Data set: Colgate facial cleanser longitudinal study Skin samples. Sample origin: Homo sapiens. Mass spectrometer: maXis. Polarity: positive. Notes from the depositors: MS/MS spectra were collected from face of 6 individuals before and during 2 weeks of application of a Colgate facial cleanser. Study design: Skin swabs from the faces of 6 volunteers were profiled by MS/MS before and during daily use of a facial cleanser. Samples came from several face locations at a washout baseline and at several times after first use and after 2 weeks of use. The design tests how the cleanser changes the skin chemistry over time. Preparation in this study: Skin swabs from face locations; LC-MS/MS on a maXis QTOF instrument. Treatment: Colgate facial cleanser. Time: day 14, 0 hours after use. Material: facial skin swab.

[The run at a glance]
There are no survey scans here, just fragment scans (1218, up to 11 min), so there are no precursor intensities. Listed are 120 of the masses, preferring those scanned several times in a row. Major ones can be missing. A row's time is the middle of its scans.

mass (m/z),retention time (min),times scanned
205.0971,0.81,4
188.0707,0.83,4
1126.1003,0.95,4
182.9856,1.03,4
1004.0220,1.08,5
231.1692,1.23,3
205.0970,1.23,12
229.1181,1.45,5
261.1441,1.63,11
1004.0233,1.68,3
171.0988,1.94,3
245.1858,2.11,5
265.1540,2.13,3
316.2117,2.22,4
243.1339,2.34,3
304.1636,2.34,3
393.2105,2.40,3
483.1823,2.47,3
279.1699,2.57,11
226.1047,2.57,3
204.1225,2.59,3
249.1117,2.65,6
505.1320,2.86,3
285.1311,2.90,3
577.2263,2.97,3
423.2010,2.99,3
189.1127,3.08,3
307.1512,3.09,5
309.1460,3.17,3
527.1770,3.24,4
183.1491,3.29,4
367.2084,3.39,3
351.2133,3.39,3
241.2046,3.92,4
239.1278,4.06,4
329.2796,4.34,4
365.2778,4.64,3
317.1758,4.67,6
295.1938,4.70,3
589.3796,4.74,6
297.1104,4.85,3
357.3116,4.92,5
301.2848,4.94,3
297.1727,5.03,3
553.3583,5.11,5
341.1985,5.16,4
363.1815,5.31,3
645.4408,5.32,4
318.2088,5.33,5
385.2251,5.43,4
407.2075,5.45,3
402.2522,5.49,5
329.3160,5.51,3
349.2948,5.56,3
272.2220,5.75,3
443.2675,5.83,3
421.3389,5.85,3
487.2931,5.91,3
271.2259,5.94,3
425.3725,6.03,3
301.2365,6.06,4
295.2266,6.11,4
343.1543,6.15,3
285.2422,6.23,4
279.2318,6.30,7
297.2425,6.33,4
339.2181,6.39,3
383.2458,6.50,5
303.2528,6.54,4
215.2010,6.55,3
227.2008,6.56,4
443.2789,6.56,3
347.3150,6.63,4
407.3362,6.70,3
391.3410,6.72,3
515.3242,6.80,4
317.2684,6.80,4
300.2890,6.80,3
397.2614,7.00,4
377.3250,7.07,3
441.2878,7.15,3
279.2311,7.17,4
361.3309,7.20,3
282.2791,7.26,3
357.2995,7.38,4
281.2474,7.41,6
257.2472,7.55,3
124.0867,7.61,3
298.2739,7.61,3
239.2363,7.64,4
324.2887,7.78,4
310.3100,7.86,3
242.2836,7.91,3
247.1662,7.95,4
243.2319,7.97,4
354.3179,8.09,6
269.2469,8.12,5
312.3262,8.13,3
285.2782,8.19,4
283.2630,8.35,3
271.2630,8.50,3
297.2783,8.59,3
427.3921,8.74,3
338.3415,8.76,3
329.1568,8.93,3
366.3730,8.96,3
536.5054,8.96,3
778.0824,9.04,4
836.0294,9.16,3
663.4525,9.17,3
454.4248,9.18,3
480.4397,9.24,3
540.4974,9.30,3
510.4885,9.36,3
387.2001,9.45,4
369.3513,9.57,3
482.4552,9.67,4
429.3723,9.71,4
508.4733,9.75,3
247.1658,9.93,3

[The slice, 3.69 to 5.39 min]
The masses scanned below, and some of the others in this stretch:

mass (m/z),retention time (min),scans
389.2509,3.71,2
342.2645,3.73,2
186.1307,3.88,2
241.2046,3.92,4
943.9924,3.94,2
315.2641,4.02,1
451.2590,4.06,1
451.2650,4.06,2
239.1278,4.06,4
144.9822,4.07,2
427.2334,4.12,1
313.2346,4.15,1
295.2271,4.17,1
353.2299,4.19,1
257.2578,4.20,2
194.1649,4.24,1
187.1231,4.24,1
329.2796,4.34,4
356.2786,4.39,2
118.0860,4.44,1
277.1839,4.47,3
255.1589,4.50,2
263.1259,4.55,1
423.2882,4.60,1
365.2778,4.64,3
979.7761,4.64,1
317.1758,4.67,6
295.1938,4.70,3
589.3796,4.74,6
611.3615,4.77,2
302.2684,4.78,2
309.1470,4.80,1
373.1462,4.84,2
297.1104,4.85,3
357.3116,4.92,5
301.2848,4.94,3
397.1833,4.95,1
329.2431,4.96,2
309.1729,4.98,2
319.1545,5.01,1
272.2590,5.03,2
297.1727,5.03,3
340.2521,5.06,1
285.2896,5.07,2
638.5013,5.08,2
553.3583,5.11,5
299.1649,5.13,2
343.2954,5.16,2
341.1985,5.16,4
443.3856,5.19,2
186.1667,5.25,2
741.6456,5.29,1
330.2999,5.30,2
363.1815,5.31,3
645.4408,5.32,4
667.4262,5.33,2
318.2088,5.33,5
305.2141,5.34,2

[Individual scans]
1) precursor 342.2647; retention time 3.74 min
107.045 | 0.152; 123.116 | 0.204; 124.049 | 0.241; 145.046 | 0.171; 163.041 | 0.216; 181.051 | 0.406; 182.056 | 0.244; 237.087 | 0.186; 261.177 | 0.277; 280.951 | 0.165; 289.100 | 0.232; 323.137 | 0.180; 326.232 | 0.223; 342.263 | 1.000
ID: Ion formula probably C19H36NO4+. The call may need more than this one scan.

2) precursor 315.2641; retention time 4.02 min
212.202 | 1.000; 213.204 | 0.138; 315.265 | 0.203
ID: [M+H]+ of C17H34N2O3; best candidate, uncertain: 2-[3-(decanoylamino)propyl-dimethylazaniumyl]acetate, CCCCCCCCCC(=O)NCCC[N+](C)(C)CC(=O)[O-].
Assigned peaks:
315.265: C17H35N2O3+ precursor
212.202: C13H26NO+
Chance of each structure for C17H34N2O3 [M+H]+:
2-[3-(decanoylamino)propyl-dimethylazaniumyl]acetate, CCCCCCCCCC(=O)NCCC[N+](C)(C)CC(=O)[O-], p=54%
something else, p=46%

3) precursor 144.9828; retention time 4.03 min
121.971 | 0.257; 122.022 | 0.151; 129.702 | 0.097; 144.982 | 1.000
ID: Ion formula probably C5H2N2NaS+. This scan alone may not settle the call.

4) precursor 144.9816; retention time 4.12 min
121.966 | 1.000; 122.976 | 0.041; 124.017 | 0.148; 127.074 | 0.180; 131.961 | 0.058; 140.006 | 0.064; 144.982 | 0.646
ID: Ion formula probably C5H2N2NaS+. This scan alone may not settle the call. Some main peaks are unassigned, so the spectrum may be mixed.

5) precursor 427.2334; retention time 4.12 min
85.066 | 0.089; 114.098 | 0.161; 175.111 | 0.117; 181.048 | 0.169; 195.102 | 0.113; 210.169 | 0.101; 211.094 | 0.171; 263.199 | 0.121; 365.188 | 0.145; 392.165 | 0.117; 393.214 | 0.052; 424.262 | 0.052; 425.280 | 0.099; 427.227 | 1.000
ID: Ion formula probably C20H36NaO8+.
Assigned peaks:
427.227: C20H36NaO8+ precursor
211.094: C9H16NaO4+
195.102: C11H15O3+
175.111: C12H15O+
85.066: C5H9O+

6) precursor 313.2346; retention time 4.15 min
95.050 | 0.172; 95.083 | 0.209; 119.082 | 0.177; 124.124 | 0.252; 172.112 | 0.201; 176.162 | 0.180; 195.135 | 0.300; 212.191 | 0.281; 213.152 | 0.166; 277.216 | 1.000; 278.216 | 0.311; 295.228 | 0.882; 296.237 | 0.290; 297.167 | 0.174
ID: The ion is C18H33O4+. This scan alone may not settle the call. Some main peaks are unassigned, so the spectrum may be mixed.

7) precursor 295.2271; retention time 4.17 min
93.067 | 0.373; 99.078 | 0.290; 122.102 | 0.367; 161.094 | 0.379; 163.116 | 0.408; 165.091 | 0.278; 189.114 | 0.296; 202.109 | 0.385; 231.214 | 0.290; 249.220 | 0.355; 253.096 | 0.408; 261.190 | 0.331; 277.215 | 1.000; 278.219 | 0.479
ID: Neutral losses: H2O to 277.215, CH2O2 to 249.220.

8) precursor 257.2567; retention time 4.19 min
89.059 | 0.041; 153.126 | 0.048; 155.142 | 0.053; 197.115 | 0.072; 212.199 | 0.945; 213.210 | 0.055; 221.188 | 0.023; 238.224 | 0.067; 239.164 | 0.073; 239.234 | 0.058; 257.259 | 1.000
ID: Likely N-[3-(dimethylamino)propyl]decanamide, CCCCCCCCCC(=O)NCCCN(C)C (C15H32N2O, [M+H]+). This scan alone may not settle the call.
Assigned peaks:
257.259: C15H33N2O+ precursor
212.199: C13H26NO+
155.142: C10H19O+
Chance of each structure for C15H32N2O [M+H]+:
N-[3-(dimethylamino)propyl]decanamide, CCCCCCCCCC(=O)NCCCN(C)C, p=71%
something else, p=29%

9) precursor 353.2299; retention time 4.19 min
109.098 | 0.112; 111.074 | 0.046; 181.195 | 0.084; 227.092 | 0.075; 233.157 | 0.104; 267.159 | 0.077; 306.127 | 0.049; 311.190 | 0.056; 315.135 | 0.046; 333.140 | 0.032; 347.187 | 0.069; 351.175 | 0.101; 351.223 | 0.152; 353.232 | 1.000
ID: Ion formula probably C20H33O5+. This scan alone may not settle the call.

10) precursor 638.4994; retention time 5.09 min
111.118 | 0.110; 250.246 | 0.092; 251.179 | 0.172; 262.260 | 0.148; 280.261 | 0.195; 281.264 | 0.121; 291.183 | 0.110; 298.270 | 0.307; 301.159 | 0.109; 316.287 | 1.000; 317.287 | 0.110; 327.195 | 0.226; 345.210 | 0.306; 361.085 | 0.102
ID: By mass alone: 111.118 C8H15+.

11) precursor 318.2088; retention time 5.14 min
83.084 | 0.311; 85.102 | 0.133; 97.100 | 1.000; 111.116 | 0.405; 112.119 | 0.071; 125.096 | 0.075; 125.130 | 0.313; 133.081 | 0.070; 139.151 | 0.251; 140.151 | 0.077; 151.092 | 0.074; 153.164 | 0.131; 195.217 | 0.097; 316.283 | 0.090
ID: Ion formula probably C16H32NO3S+.
Assigned peaks:
153.164: C11H21+
125.096: C8H13O+
111.116: C8H15+
97.100: C7H13+
85.102: C6H13+
83.084: C6H11+

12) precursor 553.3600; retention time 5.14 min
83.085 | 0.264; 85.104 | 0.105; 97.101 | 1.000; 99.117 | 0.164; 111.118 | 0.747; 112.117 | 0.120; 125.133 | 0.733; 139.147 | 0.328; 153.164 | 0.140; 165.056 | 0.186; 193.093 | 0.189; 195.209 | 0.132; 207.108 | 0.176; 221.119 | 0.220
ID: By mass alone: 153.164 C11H21+, 139.147 C10H19+, 125.133 C9H17+, 99.117 C7H15+, 97.101 C7H13+, 83.085 C6H11+.

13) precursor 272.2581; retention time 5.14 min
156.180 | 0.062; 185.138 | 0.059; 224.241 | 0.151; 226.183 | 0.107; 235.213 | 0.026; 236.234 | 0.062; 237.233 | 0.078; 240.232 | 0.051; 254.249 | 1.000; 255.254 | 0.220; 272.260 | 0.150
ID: Ion C16H34NO2+, likely [M+H]+ of C16H33NO2; structure open. This scan alone may not settle the call.
Assigned peaks:
272.260: C16H34NO2+ precursor
254.249: C16H32NO+
240.232: C15H30NO+

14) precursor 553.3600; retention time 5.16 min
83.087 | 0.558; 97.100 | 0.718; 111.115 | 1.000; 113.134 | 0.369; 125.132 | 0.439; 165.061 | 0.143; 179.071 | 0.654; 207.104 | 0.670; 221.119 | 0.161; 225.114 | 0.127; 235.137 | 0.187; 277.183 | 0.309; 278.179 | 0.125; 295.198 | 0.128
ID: By mass alone: 125.132 C9H17+, 111.115 C8H15+, 97.100 C7H13+, 83.087 C6H11+. Candidate ion formulas, none certain: C26H54N2O8P+, score 0.09.

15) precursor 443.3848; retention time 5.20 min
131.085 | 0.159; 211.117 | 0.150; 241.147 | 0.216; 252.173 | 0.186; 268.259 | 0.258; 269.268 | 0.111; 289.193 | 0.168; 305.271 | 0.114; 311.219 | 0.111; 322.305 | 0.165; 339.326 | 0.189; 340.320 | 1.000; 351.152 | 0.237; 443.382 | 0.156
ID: Candidate ion formulas, none certain: C25H51N2O4+, score 0.10.

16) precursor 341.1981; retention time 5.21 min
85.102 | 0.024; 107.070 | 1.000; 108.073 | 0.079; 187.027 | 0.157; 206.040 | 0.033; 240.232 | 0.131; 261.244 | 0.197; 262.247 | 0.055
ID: Tentatively 2-(2-undecoxyethoxy)ethyl hydrogen sulfate, CCCCCCCCCCCOCCOCCOS(=O)(=O)O or a related isomer (C15H32O6S, [M+H]+). Likely class: Organic sulfuric acids and derivatives. This scan alone may not settle the call.
Assigned peaks:
261.244: C15H33O3+
187.027: C4H11O6S+
107.070: C4H11O3+

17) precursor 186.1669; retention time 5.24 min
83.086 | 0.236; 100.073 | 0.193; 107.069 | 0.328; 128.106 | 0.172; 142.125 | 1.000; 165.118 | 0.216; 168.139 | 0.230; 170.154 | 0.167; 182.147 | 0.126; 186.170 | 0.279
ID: No annotation.

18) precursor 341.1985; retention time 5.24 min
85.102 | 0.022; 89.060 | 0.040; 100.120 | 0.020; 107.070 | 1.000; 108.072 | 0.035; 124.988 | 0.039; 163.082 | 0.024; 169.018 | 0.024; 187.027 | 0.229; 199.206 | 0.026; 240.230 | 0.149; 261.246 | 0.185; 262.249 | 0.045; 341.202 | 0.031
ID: Tentatively 2-(2-undecoxyethoxy)ethyl hydrogen sulfate, CCCCCCCCCCCOCCOCCOS(=O)(=O)O or a related isomer (C15H32O6S, [M+H]+).
Assigned peaks:
341.202: C15H33O6S+ precursor
187.027: C4H11O6S+
107.070: C4H11O3+
89.060: C4H9O2+

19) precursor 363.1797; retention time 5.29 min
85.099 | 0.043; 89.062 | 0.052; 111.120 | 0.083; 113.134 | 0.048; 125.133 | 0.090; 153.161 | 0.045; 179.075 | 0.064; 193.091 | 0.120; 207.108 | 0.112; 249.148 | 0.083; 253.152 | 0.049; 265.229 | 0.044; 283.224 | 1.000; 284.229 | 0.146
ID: Tentatively 2-(2-undecoxyethoxy)ethyl hydrogen sulfate, CCCCCCCCCCCOCCOCCOS(=O)(=O)O or a related isomer (C15H32O6S, [M+Na]+). Likely class: Organic sulfuric acids and derivatives. This ion alone may not settle the call.
Assigned peaks:
283.224: C15H32NaO3+
193.091: C8H17O3S+
125.133: C9H17+

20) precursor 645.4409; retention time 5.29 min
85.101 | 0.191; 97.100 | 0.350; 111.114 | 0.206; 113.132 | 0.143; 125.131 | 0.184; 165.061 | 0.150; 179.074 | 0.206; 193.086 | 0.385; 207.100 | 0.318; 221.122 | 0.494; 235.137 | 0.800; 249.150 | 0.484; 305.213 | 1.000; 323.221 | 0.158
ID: The ion is C32H69O8S2+. This scan alone may not settle the call.
Assigned peaks:
323.221: C19H31O4+
249.150: C12H25O3S+
235.137: C11H23O3S+
221.122: C10H21O3S+
207.100: C12H15O3+
193.086: C11H13O3+
179.074: C7H15O3S+
125.131: C9H17+
113.132: C8H17+
97.100: C7H13+
85.101: C6H13+

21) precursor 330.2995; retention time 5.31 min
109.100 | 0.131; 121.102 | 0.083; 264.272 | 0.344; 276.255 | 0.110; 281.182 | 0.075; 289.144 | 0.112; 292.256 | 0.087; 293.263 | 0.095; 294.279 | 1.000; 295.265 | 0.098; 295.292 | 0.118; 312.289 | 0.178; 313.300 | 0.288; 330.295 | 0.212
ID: The ion is C19H40NO3+. This scan alone may not settle the call.
Assigned peaks:
312.289: C19H38NO2+
295.265: C19H35O2+
294.279: C19H36NO+
121.102: C9H13+
109.100: C8H13+
Chance of each structure for C19H39NO3 [M+H]+:
Penaresidin A, CCC(C)C(O)CCCCCCCCCCC1NC(CO)C1O, p=7%
Penaresidin B, CC(C)CC(O)CCCCCCCCCCC1NC(CO)C1O, p=6%
3,4-dihydroxy-N-pentadecylbutanamide, CCCCCCCCCCCCCCCNC(=O)CC(O)CO, p=4%
CCCCCCCCCCCCCCC(O)CC(=O)NCCO (in silico), p=3%
something else, p=80%

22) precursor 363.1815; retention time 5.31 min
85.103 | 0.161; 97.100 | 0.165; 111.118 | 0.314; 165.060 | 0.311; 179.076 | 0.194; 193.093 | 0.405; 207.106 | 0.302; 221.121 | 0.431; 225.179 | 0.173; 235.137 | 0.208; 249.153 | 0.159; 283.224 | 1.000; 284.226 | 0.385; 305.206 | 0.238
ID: Ion formula probably C15H32NaO6S+. This scan alone may not settle the call.

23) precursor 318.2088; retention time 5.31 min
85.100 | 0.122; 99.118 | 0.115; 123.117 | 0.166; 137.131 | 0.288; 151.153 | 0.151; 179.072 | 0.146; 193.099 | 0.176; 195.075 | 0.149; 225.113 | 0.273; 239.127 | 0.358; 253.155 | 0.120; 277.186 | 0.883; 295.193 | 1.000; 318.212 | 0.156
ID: Ion formula probably C16H32NO3S+. This scan alone may not settle the call. Some main peaks are unassigned, so the spectrum may be mixed.

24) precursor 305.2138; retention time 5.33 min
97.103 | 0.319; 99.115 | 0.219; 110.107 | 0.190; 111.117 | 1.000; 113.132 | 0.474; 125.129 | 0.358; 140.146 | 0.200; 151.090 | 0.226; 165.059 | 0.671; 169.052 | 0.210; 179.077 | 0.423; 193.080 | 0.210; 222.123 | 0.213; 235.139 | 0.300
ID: Ion formula probably C16H33O3S+. This scan alone may not settle the call. Some main peaks are unassigned, so the spectrum may be mixed.

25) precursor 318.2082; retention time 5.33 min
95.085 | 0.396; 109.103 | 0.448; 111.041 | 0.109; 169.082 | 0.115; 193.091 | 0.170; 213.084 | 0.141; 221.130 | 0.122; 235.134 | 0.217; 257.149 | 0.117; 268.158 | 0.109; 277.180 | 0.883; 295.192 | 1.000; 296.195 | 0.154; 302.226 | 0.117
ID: Ion formula probably C16H32NO3S+. This scan alone may not settle the call. Some main peaks are unassigned, so the spectrum may be mixed.

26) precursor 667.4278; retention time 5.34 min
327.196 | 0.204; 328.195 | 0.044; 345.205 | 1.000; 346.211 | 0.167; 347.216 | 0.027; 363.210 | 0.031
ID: Ion formula probably C32H68NaO8S2+. This ion alone may not settle the call.

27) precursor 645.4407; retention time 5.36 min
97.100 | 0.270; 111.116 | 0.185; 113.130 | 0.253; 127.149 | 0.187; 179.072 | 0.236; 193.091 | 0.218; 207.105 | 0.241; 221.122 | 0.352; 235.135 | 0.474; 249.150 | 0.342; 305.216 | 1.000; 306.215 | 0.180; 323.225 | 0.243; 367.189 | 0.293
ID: The ion is C32H69O8S2+. This scan alone may not settle the call.
Assigned peaks:
323.225: C16H35O4S+
305.216: C16H33O3S+
235.135: C11H23O3S+
207.105: C9H19O3S+
111.116: C8H15+
97.100: C7H13+

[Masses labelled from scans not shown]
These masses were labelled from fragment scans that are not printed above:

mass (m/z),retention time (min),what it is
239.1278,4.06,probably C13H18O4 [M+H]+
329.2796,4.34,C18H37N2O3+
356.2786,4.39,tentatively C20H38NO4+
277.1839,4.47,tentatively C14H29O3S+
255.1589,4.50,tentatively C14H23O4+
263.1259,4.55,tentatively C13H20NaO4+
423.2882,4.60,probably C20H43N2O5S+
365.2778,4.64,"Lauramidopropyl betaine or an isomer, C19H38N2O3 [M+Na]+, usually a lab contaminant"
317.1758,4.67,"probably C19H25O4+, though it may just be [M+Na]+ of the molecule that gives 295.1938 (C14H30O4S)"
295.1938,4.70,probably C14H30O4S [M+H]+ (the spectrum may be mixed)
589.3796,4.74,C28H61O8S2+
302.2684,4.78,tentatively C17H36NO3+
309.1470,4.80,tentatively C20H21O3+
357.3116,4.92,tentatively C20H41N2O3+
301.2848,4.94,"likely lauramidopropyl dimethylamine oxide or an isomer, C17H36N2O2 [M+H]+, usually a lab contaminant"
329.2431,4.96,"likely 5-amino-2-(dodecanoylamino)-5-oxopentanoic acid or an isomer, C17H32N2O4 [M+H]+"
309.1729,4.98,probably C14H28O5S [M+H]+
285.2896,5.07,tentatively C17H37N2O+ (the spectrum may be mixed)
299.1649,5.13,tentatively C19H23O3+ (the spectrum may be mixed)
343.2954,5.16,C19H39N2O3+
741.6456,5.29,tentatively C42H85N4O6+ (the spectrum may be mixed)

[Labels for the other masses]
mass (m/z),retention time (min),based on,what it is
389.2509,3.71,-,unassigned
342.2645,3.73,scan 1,tentatively C19H36NO4+
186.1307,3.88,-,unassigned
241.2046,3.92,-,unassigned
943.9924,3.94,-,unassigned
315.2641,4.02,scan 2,"tentatively 2-[3-(decanoylamino)propyl-dimethylazaniumyl]acetate, C17H34N2O3 [M+H]+, usually a lab contaminant"
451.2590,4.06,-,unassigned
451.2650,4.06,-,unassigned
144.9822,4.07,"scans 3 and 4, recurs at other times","tentatively C5H2N2NaS+ (perhaps background, or a peak's tail)"
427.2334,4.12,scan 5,tentatively C20H36NaO8+
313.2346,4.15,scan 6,probably C18H33O4+ (the spectrum may be mixed)
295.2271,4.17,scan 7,unassigned
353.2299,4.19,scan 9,tentatively C20H33O5+
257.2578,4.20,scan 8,"likely N-[3-(dimethylamino)propyl]decanamide, C15H32N2O [M+H]+, usually a lab contaminant"
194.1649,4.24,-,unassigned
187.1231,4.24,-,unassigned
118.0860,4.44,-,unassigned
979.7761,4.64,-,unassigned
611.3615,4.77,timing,probably [2M+Na]+ of the molecule that gives 295.1938 (C14H30O4S)
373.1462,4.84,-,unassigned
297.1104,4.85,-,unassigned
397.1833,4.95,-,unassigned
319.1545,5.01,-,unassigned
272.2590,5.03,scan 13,probably C16H33NO2 [M+H]+
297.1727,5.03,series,"likely a PEG-type polymer or detergent, in a series 44.026 Da apart in neutral mass"
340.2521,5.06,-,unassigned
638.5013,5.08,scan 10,unassigned
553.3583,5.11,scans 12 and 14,unassigned
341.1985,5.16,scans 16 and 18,"tentatively 2-(2-undecoxyethoxy)ethyl hydrogen sulfate or an isomer, C15H32O6S [M+H]+, usually a lab contaminant"
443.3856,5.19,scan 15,unassigned
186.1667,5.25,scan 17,unassigned
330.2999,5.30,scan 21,probably C19H40NO3+
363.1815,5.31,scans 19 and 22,"tentatively 2-(2-undecoxyethoxy)ethyl hydrogen sulfate or an isomer, C15H32O6S [M+Na]+, usually a lab contaminant"
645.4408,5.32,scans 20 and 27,probably C32H69O8S2+
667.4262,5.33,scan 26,tentatively C32H68NaO8S2+
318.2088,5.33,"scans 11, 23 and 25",tentatively C16H32NO3S+
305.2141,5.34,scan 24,tentatively C16H33O3S+ (the spectrum may be mixed)

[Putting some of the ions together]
- At 4.70 min, 2 masses probably come from one molecule, C14H30O4S: 295.1938 [M+H]+ and 611.3615 [2M+Na]+.